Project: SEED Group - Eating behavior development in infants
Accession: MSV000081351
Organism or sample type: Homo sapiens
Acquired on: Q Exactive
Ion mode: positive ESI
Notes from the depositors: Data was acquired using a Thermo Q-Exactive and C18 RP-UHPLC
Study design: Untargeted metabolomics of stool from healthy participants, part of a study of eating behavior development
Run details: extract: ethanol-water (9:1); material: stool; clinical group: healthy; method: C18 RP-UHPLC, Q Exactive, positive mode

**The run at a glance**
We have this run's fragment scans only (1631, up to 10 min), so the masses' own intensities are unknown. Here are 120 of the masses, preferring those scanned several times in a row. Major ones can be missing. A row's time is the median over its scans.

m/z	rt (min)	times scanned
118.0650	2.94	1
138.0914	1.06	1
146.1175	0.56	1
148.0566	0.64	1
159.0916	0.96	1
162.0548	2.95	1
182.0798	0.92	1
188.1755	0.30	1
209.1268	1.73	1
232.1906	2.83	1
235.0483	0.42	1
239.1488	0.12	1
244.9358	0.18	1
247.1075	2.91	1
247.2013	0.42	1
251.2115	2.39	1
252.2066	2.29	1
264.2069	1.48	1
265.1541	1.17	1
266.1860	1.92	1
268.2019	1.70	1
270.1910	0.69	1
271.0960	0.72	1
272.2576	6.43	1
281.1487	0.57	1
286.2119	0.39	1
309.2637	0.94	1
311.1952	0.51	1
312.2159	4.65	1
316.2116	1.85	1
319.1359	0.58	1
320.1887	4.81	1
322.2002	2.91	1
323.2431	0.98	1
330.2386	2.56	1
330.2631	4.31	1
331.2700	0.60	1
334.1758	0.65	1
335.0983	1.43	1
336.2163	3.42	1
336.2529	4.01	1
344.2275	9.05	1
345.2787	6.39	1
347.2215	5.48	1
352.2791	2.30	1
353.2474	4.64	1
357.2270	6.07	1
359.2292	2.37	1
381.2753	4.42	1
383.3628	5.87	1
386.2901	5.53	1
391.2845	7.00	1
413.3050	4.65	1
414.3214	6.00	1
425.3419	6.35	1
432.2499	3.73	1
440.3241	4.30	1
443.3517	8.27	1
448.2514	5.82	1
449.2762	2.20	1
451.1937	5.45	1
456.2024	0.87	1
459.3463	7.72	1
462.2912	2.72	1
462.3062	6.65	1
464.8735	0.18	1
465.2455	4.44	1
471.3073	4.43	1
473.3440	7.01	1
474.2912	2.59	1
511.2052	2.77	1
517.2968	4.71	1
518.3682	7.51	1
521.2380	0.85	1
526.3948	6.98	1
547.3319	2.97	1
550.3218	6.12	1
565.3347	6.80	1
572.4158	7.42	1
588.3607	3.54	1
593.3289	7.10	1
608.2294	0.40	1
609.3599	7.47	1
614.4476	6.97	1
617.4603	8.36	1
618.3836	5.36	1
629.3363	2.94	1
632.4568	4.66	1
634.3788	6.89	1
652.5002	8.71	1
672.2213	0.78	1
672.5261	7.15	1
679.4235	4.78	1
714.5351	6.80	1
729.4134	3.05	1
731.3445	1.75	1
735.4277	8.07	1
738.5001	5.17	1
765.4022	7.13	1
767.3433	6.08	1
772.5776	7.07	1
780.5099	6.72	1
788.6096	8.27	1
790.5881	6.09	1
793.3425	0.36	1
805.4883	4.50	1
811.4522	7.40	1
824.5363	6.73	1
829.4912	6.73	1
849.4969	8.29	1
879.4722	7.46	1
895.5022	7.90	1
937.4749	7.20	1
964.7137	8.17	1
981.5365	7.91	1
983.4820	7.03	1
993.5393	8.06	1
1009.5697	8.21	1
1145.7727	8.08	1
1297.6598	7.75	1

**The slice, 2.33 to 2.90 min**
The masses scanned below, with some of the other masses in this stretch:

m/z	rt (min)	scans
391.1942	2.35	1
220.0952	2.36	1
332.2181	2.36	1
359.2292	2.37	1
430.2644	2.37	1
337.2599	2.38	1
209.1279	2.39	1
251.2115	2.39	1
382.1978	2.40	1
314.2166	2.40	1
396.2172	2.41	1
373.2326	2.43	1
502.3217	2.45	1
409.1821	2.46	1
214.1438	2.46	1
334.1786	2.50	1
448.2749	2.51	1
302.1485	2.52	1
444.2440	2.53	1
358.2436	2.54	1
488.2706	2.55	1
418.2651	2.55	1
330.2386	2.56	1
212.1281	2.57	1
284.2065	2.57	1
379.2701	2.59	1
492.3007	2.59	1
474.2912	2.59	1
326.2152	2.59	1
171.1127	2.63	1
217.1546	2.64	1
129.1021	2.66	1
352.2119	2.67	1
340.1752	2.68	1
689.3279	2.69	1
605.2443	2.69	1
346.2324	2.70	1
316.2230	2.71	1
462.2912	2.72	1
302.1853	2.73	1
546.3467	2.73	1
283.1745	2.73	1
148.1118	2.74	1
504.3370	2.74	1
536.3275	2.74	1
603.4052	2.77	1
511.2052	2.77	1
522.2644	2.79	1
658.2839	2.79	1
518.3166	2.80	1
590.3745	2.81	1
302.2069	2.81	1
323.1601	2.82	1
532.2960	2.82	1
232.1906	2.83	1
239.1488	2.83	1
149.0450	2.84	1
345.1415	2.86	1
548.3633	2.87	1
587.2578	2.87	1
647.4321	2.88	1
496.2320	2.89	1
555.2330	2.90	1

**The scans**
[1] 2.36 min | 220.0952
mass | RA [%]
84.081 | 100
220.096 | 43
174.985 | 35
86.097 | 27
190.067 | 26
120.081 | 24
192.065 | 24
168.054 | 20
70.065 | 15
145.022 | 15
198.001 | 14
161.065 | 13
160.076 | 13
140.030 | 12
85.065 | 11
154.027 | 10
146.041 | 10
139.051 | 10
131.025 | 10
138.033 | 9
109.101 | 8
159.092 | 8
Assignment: Ion formula probably C12H14NO3+. Another ion of the same compound would help confirm this.

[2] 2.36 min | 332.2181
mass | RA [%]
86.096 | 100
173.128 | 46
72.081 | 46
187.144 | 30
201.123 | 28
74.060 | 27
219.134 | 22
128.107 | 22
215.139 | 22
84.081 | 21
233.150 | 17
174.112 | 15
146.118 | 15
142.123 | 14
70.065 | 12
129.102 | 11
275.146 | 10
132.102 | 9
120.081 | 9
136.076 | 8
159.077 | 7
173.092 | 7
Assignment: Ion C15H30N3O5+, likely [M+H]+ of C15H29N3O5; structure open.
Peak formulas, by exact mass: m/z 233.150 C10H21N2O4+; m/z 219.134 C9H19N2O4+; m/z 215.139 C10H19N2O3+; m/z 201.123 C9H17N2O3+; m/z 187.144 C9H19N2O2+; m/z 174.112 C8H16NO3+; m/z 173.128 C8H17N2O2+; m/z 173.092 C7H13N2O3+; m/z 159.077 C6H11N2O3+; m/z 146.118 C7H16NO2+; m/z 142.123 C8H16NO+; m/z 136.076 C8H10NO+; m/z 132.102 C6H14NO2+; m/z 129.102 C6H13N2O+; m/z 128.107 C7H14NO+; m/z 120.081 C8H10N+; m/z 86.096 C5H12N+; m/z 84.081 C5H10N+; m/z 74.060 C3H8NO+; m/z 72.081 C4H10N+; m/z 70.065 C4H8N+
Candidates for C15H29N3O5 [M+H]+, with the chance of each: Leu-Thr-Val, CC(C)CC(N)C(=O)NC(C(=O)NC(C(=O)O)C(C)C)C(C)O: 0.07; Val-Thr-Leu, CC(C)CC(NC(=O)C(NC(=O)C(N)C(C)C)C(C)O)C(=O)O: 0.07; other: 0.86

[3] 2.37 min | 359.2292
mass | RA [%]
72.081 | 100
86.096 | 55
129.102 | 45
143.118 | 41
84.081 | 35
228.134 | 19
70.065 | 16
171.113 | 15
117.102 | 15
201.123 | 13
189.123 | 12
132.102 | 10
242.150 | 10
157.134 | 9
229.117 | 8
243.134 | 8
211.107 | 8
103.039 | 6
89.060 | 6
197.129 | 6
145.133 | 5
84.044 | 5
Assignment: Tentatively Leu-Gln-Val, CC(C)CC(N)C(=O)NC(CCC(N)=O)C(=O)NC(C(=O)O)C(C)C or a related isomer (C16H30N4O5, [M+H]+).
Peak formulas, by exact mass: m/z 243.134 C11H19N2O4+; m/z 242.150 C11H20N3O3+; m/z 229.117 C10H17N2O4+; m/z 228.134 C10H18N3O3+; m/z 211.107 C10H15N2O3+; m/z 201.123 C9H17N2O3+; m/z 197.129 C10H17N2O2+; m/z 189.123 C8H17N2O3+; m/z 171.113 C8H15N2O2+; m/z 157.134 C8H17N2O+; m/z 145.133 C7H17N2O+; m/z 143.118 C7H15N2O+; m/z 132.102 C6H14NO2+; m/z 129.102 C6H13N2O+; m/z 117.102 C5H13N2O+; m/z 103.039 C4H7O3+; m/z 89.060 C4H9O2+; m/z 86.096 C5H12N+; m/z 84.081 C5H10N+; m/z 84.044 C4H6NO+; m/z 72.081 C4H10N+; m/z 70.065 C4H8N+
Candidates for C16H30N4O5 [M+H]+, with the chance of each: Leu-Gln-Val, CC(C)CC(N)C(=O)NC(CCC(N)=O)C(=O)NC(C(=O)O)C(C)C: 0.07; Val-Gln-Ile, CCC(C)C(NC(=O)C(CCC(N)=O)NC(=O)C(N)C(C)C)C(=O)O: 0.05; Val-Gln-Leu, CC(C)CC(NC(=O)C(CCC(N)=O)NC(=O)C(N)C(C)C)C(=O)O: 0.04; other: 0.84

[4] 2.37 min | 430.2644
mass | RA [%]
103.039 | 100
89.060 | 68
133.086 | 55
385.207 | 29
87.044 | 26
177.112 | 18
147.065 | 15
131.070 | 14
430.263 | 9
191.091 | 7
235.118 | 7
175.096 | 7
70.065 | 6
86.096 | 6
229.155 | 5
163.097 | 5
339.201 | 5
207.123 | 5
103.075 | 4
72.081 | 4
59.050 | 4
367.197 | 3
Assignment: [M+NH4]+ of C18H36O10; best candidate, uncertain: CCOC(=O)COCCOCCOCCOCCOCCOCCOCCO.
Peak formulas, by exact mass: m/z 430.263 C18H40NO10+ (precursor); m/z 385.207 C16H33O10+; m/z 339.201 C15H31O8+; m/z 235.118 C10H19O6+; m/z 207.123 C9H19O5+; m/z 191.091 C8H15O5+; m/z 177.112 C8H17O4+; m/z 175.096 C8H15O4+; m/z 163.097 C7H15O4+; m/z 147.065 C6H11O4+; m/z 131.070 C6H11O3+; m/z 103.039 C4H7O3+; m/z 89.060 C4H9O2+; m/z 87.044 C4H7O2+
Candidates for C18H36O10 [M+NH4]+, with the chance of each: CCOC(=O)COCCOCCOCCOCCOCCOCCOCCO: 0.68; COC(=O)CCOCCOCCOCCOCCOCCOCCOCCO: 0.05; other: 0.27

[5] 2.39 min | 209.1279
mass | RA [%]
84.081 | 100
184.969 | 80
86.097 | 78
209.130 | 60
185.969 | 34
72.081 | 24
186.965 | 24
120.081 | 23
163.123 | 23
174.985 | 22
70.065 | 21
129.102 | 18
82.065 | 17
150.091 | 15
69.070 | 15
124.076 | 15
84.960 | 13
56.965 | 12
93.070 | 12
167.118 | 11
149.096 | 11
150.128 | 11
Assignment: Ion formula C11H17N2O2+; adduct and structure open.
Peak formulas, by exact mass: m/z 209.130 C11H17N2O2+ (precursor); m/z 167.118 C9H15N2O+; m/z 163.123 C10H15N2+; m/z 150.128 C10H16N+; m/z 150.091 C9H12NO+; m/z 149.096 C10H13O+; m/z 129.102 C6H13N2O+; m/z 124.076 C7H10NO+; m/z 120.081 C8H10N+; m/z 93.070 C7H9+; m/z 86.097 C5H12N+; m/z 84.081 C5H10N+; m/z 82.065 C5H8N+; m/z 72.081 C4H10N+; m/z 70.065 C4H8N+; m/z 69.070 C5H9+

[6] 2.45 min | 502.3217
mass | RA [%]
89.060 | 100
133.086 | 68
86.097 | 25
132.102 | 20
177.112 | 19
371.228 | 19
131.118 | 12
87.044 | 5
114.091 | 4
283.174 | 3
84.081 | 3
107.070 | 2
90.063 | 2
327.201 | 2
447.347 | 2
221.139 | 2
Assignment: Ion formula C22H48NO11+; adduct and structure open.
Peak formulas, by exact mass: m/z 371.228 C16H35O9+; m/z 177.112 C8H17O4+; m/z 89.060 C4H9O2+; m/z 87.044 C4H7O2+

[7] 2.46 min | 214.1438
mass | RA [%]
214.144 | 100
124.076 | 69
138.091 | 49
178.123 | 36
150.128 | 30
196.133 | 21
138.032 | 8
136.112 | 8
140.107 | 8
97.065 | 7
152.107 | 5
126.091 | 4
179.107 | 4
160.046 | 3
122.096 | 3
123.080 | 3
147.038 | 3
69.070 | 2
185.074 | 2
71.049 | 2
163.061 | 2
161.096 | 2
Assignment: Ion formula C11H20NO3+; adduct and structure open.
Peak formulas, by exact mass: m/z 214.144 C11H20NO3+ (precursor); m/z 196.133 C11H18NO2+; m/z 179.107 C11H15O2+; m/z 178.123 C11H16NO+; m/z 152.107 C9H14NO+; m/z 150.128 C10H16N+; m/z 140.107 C8H14NO+; m/z 138.091 C8H12NO+; m/z 136.112 C9H14N+; m/z 126.091 C7H12NO+; m/z 124.076 C7H10NO+; m/z 123.080 C8H11O+; m/z 122.096 C8H12N+; m/z 97.065 C6H9O+

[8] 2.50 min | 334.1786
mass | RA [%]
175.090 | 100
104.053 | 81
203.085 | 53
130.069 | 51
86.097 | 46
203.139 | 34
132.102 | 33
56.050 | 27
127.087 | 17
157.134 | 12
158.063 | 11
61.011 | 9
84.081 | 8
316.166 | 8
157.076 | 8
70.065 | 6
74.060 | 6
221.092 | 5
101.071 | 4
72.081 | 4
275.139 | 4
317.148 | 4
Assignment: Ion C14H28N3O4S+, likely [M+H]+ of C14H27N3O4S; structure open.
Peak formulas, by exact mass: m/z 203.139 C9H19N2O3+; m/z 203.085 C8H15N2O2S+; m/z 175.090 C7H15N2OS+; m/z 158.063 C7H12NOS+; m/z 157.134 C8H17N2O+; m/z 157.076 C10H9N2+; m/z 132.102 C6H14NO2+; m/z 130.069 C6H12NS+; m/z 127.087 C6H11N2O+; m/z 104.053 C4H10NS+; m/z 101.071 C4H9N2O+; m/z 86.097 C5H12N+; m/z 84.081 C5H10N+; m/z 74.060 C3H8NO+; m/z 72.081 C4H10N+; m/z 70.065 C4H8N+; m/z 61.011 C2H5S+; m/z 56.050 C3H6N+
Candidates for C14H27N3O4S [M+H]+, with the chance of each: Met-Ala-Leu, CSCCC(N)C(=O)NC(C)C(=O)NC(CC(C)C)C(=O)O: 0.20; Met-Ala-Ile, CCC(C)C(NC(=O)C(C)NC(=O)C(N)CCSC)C(=O)O: 0.03; other: 0.77

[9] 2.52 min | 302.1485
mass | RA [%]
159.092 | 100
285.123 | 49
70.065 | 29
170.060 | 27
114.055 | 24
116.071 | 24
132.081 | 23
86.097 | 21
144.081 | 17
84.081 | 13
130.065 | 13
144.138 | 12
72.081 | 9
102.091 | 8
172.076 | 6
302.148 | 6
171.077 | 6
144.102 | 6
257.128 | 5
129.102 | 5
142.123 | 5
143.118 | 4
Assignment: trp-pro, NC(Cc1c[nH]c2ccccc12)C(=O)N1CCCC1C(=O)O or a close isomer (C16H19N3O3, [M+H]+).
Peak formulas, by exact mass: m/z 302.148 C16H20N3O3+ (precursor); m/z 285.123 C16H17N2O3+; m/z 257.128 C15H17N2O2+; m/z 172.076 C11H10NO+; m/z 171.077 C7H11N2O3+; m/z 170.060 C11H8NO+; m/z 159.092 C10H11N2+; m/z 144.102 C7H14NO2+; m/z 144.081 C10H10N+; m/z 143.118 C7H15N2O+; m/z 142.123 C8H16NO+; m/z 132.081 C9H10N+; m/z 130.065 C9H8N+; m/z 129.102 C6H13N2O+; m/z 116.071 C5H10NO2+; m/z 114.055 C5H8NO2+; m/z 102.091 C5H12NO+; m/z 86.097 C5H12N+; m/z 84.081 C5H10N+; m/z 72.081 C4H10N+; m/z 70.065 C4H8N+

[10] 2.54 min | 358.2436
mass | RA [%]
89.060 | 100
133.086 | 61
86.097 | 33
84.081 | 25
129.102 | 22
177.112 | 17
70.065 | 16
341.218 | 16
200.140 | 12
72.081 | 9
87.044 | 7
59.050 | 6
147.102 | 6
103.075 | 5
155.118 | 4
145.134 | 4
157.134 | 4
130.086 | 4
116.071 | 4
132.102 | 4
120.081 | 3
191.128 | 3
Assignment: Ion formula C15H36NO8+; adduct and structure open.
Peak formulas, by exact mass: m/z 341.218 C15H33O8+; m/z 177.112 C8H17O4+; m/z 147.102 C7H15O3+; m/z 103.075 C5H11O2+; m/z 89.060 C4H9O2+; m/z 87.044 C4H7O2+; m/z 59.050 C3H7O+

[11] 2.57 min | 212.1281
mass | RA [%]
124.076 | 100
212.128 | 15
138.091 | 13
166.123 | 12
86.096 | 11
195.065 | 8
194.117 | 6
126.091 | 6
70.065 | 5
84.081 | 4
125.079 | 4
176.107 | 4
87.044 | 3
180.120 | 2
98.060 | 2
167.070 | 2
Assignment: Ion formula C11H18NO3+; adduct and structure open.
Peak formulas, by exact mass: m/z 212.128 C11H18NO3+ (precursor); m/z 194.117 C11H16NO2+; m/z 166.123 C10H16NO+; m/z 138.091 C8H12NO+; m/z 126.091 C7H12NO+; m/z 124.076 C7H10NO+; m/z 86.096 C5H12N+; m/z 84.081 C5H10N+; m/z 70.065 C4H8N+

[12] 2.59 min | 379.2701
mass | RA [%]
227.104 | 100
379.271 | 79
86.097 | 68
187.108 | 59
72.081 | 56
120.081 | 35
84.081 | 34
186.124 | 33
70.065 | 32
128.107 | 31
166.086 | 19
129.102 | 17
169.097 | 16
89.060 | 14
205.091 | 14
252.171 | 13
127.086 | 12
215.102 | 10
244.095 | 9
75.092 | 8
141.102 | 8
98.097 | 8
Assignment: Tentative formulas, best first: C20H35N4O3+, score 0.16. Fragments with one fitting formula: 120.081 C8H10N+, 98.097 C6H12N+, 89.060 C4H9O2+, 86.097 C5H12N+, 84.081 C5H10N+, 75.092 C3H11N2+, 72.081 C4H10N+, 70.065 C4H8N+.

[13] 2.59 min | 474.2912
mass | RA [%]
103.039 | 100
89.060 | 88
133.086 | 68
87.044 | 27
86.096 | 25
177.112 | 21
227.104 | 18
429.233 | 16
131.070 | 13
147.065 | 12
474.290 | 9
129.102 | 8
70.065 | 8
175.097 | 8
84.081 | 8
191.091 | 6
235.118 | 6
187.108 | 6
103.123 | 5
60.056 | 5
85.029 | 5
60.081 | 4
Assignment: Ion formula C20H44NO11+; adduct and structure open.
Peak formulas, by exact mass: m/z 474.290 C20H44NO11+ (precursor); m/z 429.233 C18H37O11+; m/z 235.118 C10H19O6+; m/z 191.091 C8H15O5+; m/z 177.112 C8H17O4+; m/z 175.097 C8H15O4+; m/z 147.065 C6H11O4+; m/z 131.070 C6H11O3+; m/z 103.039 C4H7O3+; m/z 89.060 C4H9O2+; m/z 87.044 C4H7O2+; m/z 85.029 C4H5O2+

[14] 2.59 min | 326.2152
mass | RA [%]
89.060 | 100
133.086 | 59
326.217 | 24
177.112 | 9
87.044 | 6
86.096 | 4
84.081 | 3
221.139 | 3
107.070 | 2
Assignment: Ion C14H32NO7+, likely [M+NH4]+ of C14H28O7; structure open.
Peak formulas, by exact mass: m/z 326.217 C14H32NO7+ (precursor); m/z 177.112 C8H17O4+; m/z 89.060 C4H9O2+; m/z 87.044 C4H7O2+
Candidates, with the chance of each: 21-Crown-7, C1COCCOCCOCCOCCOCCOCCO1 as [M+NH4]+: 0.45; C=COCCOCCOCCOCCOCCOCCO as [M+NH4]+: 0.12; 2-methyl-1,3,6,9,12,15,18-heptaoxacycloicosane, CC1OCCOCCOCCOCCOCCOCCO1 as [M+NH4]+: 0.07; NCCOCCOCCOCCOCCOCCOCCO as [M+H]+: 0.03; other: 0.33

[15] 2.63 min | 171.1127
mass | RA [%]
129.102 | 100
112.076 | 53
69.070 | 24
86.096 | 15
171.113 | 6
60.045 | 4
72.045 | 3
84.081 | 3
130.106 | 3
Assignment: Ion formula C8H15N2O2+; adduct and structure open. May be an in-source fragment.
Peak formulas, by exact mass: m/z 171.113 C8H15N2O2+ (precursor); m/z 129.102 C6H13N2O+; m/z 112.076 C6H10NO+; m/z 86.096 C5H12N+; m/z 69.070 C5H9+

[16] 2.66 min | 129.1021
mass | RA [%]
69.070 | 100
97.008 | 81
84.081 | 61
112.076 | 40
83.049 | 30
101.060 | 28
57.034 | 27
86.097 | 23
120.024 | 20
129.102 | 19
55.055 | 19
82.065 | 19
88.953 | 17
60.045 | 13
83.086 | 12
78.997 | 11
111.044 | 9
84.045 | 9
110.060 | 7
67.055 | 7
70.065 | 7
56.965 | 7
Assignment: Ion formula C6H13N2O+; adduct and structure open. May be an in-source fragment.
Peak formulas, by exact mass: m/z 129.102 C6H13N2O+ (precursor); m/z 112.076 C6H10NO+; m/z 86.097 C5H12N+; m/z 84.081 C5H10N+; m/z 84.045 C4H6NO+; m/z 83.049 C5H7O+; m/z 82.065 C5H8N+; m/z 70.065 C4H8N+; m/z 69.070 C5H9+; m/z 67.055 C5H7+; m/z 60.045 C2H6NO+; m/z 57.034 C3H5O+; m/z 55.055 C4H7+

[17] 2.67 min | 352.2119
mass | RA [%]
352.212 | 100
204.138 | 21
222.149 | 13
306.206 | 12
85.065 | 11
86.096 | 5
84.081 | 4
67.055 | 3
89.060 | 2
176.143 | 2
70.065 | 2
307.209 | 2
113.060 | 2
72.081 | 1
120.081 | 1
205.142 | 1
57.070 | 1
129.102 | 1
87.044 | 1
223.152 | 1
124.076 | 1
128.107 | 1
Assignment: Ion formula C19H30NO5+; adduct and structure open.
Peak formulas, by exact mass: m/z 352.212 C19H30NO5+ (precursor); m/z 306.206 C18H28NO3+; m/z 222.149 C13H20NO2+; m/z 204.138 C13H18NO+; m/z 176.143 C12H18N+; m/z 120.081 C8H10N+; m/z 113.060 C6H9O2+; m/z 87.044 C4H7O2+; m/z 86.096 C5H12N+; m/z 85.065 C5H9O+; m/z 84.081 C5H10N+; m/z 72.081 C4H10N+; m/z 70.065 C4H8N+; m/z 67.055 C5H7+; m/z 57.070 C4H9+

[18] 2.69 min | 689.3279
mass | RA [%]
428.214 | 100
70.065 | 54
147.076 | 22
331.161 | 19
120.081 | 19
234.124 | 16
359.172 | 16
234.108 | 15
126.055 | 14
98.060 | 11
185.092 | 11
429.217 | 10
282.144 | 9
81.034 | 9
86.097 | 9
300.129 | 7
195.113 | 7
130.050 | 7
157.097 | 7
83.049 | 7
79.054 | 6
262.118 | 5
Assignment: Ion C31H45N8O10+, likely [M+H]+ of C31H44N8O10; structure open.
Peak formulas, by exact mass: m/z 428.214 C18H30N5O7+; m/z 282.144 C13H20N3O4+; m/z 234.124 C12H16N3O2+; m/z 234.108 C8H16N3O5+; m/z 195.113 C10H15N2O2+; m/z 185.092 C8H13N2O3+; m/z 157.097 C7H13N2O2+; m/z 147.076 C5H11N2O3+; m/z 130.050 C5H8NO3+; m/z 126.055 C6H8NO2+; m/z 120.081 C8H10N+; m/z 98.060 C5H8NO+; m/z 86.097 C5H12N+; m/z 83.049 C5H7O+; m/z 81.034 C5H5O+; m/z 79.054 C6H7+; m/z 70.065 C4H8N+

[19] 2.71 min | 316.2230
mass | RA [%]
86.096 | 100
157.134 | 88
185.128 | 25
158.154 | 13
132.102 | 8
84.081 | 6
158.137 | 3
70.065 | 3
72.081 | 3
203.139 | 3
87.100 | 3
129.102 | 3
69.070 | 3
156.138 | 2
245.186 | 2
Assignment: Ion C15H30N3O4+, likely [M+H]+ of C15H29N3O4; structure open.
Peak formulas, by exact mass: m/z 185.128 C9H17N2O2+; m/z 158.154 C9H20NO+; m/z 157.134 C8H17N2O+; m/z 132.102 C6H14NO2+; m/z 86.096 C5H12N+; m/z 84.081 C5H10N+
Candidates for C15H29N3O4 [M+H]+, with the chance of each: Ala-Ile-Ile, CCC(C)C(NC(=O)C(NC(=O)C(C)N)C(C)CC)C(=O)O: 0.08; Ala-Ile-Leu, CCC(C)C(NC(=O)C(C)N)C(=O)NC(CC(C)C)C(=O)O: 0.06; Ala-Leu-Ile, CCC(C)C(NC(=O)C(CC(C)C)NC(=O)C(C)N)C(=O)O: 0.05; Ala-Leu-Leu, CC(C)CC(NC(=O)C(CC(C)C)NC(=O)C(C)N)C(=O)O: 0.03; other: 0.78

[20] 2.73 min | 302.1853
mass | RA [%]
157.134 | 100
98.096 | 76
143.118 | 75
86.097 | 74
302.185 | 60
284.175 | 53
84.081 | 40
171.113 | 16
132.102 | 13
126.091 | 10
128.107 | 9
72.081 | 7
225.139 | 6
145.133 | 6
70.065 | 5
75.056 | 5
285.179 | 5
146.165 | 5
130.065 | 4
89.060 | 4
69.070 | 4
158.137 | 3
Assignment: Ion C17H24N3O2+, likely [M+H]+ of C17H23N3O2; structure open.
Peak formulas, by exact mass: m/z 302.185 C17H24N3O2+ (precursor); m/z 284.175 C17H22N3O+; m/z 225.139 C15H17N2+; m/z 171.113 C8H15N2O2+; m/z 157.134 C8H17N2O+; m/z 145.133 C7H17N2O+; m/z 143.118 C7H15N2O+; m/z 132.102 C6H14NO2+; m/z 130.065 C9H8N+; m/z 128.107 C7H14NO+; m/z 126.091 C7H12NO+; m/z 98.096 C6H12N+; m/z 86.097 C5H12N+; m/z 84.081 C5H10N+; m/z 75.056 C2H7N2O+; m/z 72.081 C4H10N+; m/z 70.065 C4H8N+

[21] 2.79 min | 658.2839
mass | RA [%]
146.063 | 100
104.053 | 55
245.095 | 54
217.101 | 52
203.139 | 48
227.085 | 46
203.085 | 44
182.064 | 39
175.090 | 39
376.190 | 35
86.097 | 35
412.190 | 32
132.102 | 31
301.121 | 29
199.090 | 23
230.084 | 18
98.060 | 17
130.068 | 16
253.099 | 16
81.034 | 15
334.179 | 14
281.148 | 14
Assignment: Precursor loses C12H20O10 to 334.179. Fragments with one fitting formula: 98.060 C5H8NO+, 86.097 C5H12N+, 81.034 C5H5O+.

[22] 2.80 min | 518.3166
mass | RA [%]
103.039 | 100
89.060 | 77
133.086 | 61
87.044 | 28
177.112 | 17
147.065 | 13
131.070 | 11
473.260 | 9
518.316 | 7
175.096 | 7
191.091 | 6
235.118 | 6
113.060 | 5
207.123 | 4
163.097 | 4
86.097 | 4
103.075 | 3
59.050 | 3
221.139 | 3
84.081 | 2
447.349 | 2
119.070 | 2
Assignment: Ion C22H48NO12+, likely [M+NH4]+ of C22H44O12; structure open.
Peak formulas, by exact mass: m/z 518.316 C22H48NO12+ (precursor); m/z 473.260 C20H41O12+; m/z 235.118 C10H19O6+; m/z 207.123 C9H19O5+; m/z 191.091 C8H15O5+; m/z 177.112 C8H17O4+; m/z 175.096 C8H15O4+; m/z 147.065 C6H11O4+; m/z 131.070 C6H11O3+; m/z 113.060 C6H9O2+; m/z 103.039 C4H7O3+; m/z 89.060 C4H9O2+; m/z 87.044 C4H7O2+
Candidates for C22H44O12 [M+NH4]+, with the chance of each: CCOC(=O)COCCOCCOCCOCCOCCOCCOCCOCCOCCO (in silico): 0.20; COC(=O)CCOCCOCCOCCOCCOCCOCCOCCOCCOCCO: 0.03; other: 0.77

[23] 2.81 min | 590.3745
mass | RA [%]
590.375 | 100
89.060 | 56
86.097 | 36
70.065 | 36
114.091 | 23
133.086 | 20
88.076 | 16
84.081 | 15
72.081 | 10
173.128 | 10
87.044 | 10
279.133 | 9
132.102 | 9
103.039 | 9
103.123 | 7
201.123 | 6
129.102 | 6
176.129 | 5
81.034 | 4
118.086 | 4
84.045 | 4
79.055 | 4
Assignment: Ion formula C26H56NO13+; adduct and structure open.
Peak formulas, by exact mass: m/z 590.375 C26H56NO13+ (precursor); m/z 176.129 C8H18NO3+; m/z 132.102 C6H14NO2+; m/z 118.086 C5H12NO2+; m/z 114.091 C6H12NO+; m/z 103.039 C4H7O3+; m/z 89.060 C4H9O2+; m/z 88.076 C4H10NO+; m/z 87.044 C4H7O2+; m/z 86.097 C5H12N+; m/z 84.081 C5H10N+; m/z 84.045 C4H6NO+; m/z 81.034 C5H5O+; m/z 79.055 C6H7+; m/z 72.081 C4H10N+; m/z 70.065 C4H8N+

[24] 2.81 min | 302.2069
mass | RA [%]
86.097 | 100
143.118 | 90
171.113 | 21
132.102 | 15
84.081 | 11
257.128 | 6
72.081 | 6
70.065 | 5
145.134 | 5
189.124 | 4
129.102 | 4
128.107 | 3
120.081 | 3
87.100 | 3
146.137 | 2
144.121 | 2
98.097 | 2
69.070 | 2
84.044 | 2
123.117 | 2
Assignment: Ion C14H28N3O4+, likely [M+H]+ of C14H27N3O4; structure open.
Peak formulas, by exact mass: m/z 189.124 C8H17N2O3+; m/z 171.113 C8H15N2O2+; m/z 145.134 C7H17N2O+; m/z 143.118 C7H15N2O+; m/z 132.102 C6H14NO2+; m/z 86.097 C5H12N+; m/z 84.081 C5H10N+; m/z 72.081 C4H10N+; m/z 70.065 C4H8N+
Candidates for C14H27N3O4 [M+H]+, with the chance of each: Gly-Ile-Ile, CCC(C)C(NC(=O)C(NC(=O)CN)C(C)CC)C(=O)O: 0.17; Gly-Leu-Ile, CCC(C)C(NC(=O)C(CC(C)C)NC(=O)CN)C(=O)O: 0.05; Gly-Ile-Leu, CCC(C)C(NC(=O)CN)C(=O)NC(CC(C)C)C(=O)O: 0.04; other: 0.74

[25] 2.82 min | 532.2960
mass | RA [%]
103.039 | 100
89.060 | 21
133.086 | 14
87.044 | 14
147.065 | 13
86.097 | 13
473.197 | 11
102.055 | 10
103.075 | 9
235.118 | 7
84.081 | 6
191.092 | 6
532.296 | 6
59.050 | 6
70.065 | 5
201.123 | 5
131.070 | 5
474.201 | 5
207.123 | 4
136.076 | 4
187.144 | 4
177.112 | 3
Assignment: Ion C22H46NO13+, likely [M+NH4]+ of C22H42O13; structure open.
Peak formulas, by exact mass: m/z 532.296 C22H46NO13+ (precursor); m/z 235.118 C10H19O6+; m/z 191.092 C8H15O5+; m/z 147.065 C6H11O4+; m/z 131.070 C6H11O3+; m/z 103.075 C5H11O2+; m/z 103.039 C4H7O3+; m/z 89.060 C4H9O2+; m/z 87.044 C4H7O2+; m/z 59.050 C3H7O+
Candidates for C22H42O13 [M+NH4]+, with the chance of each: COC(=O)CCOCCOCCOCCOCCOCCOCCOCCOCCOCC(=O)O: 0.21; O=CCOCCOCCOCCOCCOCCOCCOCCOCCOCCOCC(=O)O: 0.18; COC(=O)COCCOCCOCCOCCOCCOCCOCCOCCOCC(=O)OC: 0.06; CC(=O)OCCOCCOCCOCCOCCOCCOCCOCCOCCOCC(=O)O: 0.06; other: 0.49

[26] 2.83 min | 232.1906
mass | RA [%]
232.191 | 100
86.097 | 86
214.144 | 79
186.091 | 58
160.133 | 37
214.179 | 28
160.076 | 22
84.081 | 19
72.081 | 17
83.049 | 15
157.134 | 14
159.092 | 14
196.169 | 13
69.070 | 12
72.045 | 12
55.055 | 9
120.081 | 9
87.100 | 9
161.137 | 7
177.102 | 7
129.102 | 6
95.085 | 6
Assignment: Ion formula probably C12H26NO3+.
Peak formulas, by exact mass: m/z 232.191 C12H26NO3+ (precursor); m/z 214.179 C12H24NO2+; m/z 196.169 C12H22NO+; m/z 160.133 C8H18NO2+; m/z 120.081 C8H10N+; m/z 95.085 C7H11+; m/z 86.097 C5H12N+; m/z 84.081 C5H10N+; m/z 83.049 C5H7O+; m/z 72.081 C4H10N+; m/z 72.045 C3H6NO+; m/z 69.070 C5H9+; m/z 55.055 C4H7+

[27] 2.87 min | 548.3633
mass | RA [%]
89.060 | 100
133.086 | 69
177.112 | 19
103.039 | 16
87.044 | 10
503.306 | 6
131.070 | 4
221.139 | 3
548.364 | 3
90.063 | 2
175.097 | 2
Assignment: Ion C24H54NO12+, likely [M+NH4]+ of C24H50O12; structure open.
Peak formulas, by exact mass: m/z 548.364 C24H54NO12+ (precursor); m/z 503.306 C22H47O12+; m/z 177.112 C8H17O4+; m/z 131.070 C6H11O3+; m/z 103.039 C4H7O3+; m/z 89.060 C4H9O2+; m/z 87.044 C4H7O2+
Candidates for C24H50O12 [M+NH4]+, with the chance of each: CCOCCOCCOCCOCCOCCOCCOCCOCCOCCOCCOCCO (in silico): 0.13; other: 0.87

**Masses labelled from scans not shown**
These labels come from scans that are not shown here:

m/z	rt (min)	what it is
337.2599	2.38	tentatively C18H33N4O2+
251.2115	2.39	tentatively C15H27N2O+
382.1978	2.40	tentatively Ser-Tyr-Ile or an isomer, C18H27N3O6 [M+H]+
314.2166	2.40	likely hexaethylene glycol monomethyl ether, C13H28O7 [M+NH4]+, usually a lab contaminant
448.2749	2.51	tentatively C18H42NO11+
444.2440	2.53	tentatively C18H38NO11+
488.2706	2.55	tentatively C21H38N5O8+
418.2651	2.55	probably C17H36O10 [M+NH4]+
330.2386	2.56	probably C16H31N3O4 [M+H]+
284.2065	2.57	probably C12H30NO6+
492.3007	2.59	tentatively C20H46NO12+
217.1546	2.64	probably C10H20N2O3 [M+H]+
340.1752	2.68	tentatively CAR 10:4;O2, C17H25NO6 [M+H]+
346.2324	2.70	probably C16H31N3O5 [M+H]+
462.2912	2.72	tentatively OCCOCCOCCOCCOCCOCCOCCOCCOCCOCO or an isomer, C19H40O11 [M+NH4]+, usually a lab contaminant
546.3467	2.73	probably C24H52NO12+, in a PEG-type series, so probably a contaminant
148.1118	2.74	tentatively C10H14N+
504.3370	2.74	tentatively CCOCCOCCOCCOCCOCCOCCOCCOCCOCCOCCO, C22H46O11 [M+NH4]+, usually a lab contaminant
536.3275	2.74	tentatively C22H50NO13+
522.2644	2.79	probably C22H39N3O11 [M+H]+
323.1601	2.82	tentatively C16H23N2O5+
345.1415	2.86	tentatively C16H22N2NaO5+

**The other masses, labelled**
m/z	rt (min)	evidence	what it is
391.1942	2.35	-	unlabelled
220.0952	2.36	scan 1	tentatively C12H14NO3+
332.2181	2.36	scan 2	probably C15H29N3O5 [M+H]+
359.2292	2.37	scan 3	tentatively Leu-Gln-Val or an isomer, C16H30N4O5 [M+H]+
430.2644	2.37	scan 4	tentatively CCOC(=O)COCCOCCOCCOCCOCCOCCOCCO, C18H36O10 [M+NH4]+, usually a lab contaminant
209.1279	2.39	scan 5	C11H17N2O2+
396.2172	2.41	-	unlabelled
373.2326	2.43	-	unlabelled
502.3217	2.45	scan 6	C22H48NO11+, in a PEG-type series, so probably a contaminant
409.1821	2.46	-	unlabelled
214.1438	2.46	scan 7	C11H20NO3+
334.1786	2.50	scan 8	probably C14H27N3O4S [M+H]+
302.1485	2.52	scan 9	trp-pro or an isomer, C16H19N3O3 [M+H]+
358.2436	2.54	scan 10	C15H36NO8+, in a PEG-type series, so probably a contaminant
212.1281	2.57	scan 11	C11H18NO3+
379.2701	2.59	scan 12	unlabelled
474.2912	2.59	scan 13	C20H44NO11+, in a PEG-type series, so probably a contaminant
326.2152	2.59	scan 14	probably C14H28O7 [M+NH4]+
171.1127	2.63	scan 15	C8H15N2O2+
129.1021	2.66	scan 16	C6H13N2O+
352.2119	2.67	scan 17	C19H30NO5+
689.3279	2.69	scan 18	probably C31H44N8O10 [M+H]+
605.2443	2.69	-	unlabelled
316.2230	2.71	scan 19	probably C15H29N3O4 [M+H]+
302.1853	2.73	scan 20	probably C17H23N3O2 [M+H]+
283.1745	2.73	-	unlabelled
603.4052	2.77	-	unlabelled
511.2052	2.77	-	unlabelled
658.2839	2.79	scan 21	unlabelled
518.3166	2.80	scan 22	probably C22H44O12 [M+NH4]+, in a PEG-type series, so probably a contaminant
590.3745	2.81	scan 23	C26H56NO13+, in a PEG-type series, so probably a contaminant
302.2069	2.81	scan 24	probably C14H27N3O4 [M+H]+
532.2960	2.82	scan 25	probably C22H42O13 [M+NH4]+
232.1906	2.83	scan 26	tentatively C12H26NO3+
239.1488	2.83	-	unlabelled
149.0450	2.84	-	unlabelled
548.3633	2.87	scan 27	probably C24H50O12 [M+NH4]+, in a PEG-type series, so probably a contaminant
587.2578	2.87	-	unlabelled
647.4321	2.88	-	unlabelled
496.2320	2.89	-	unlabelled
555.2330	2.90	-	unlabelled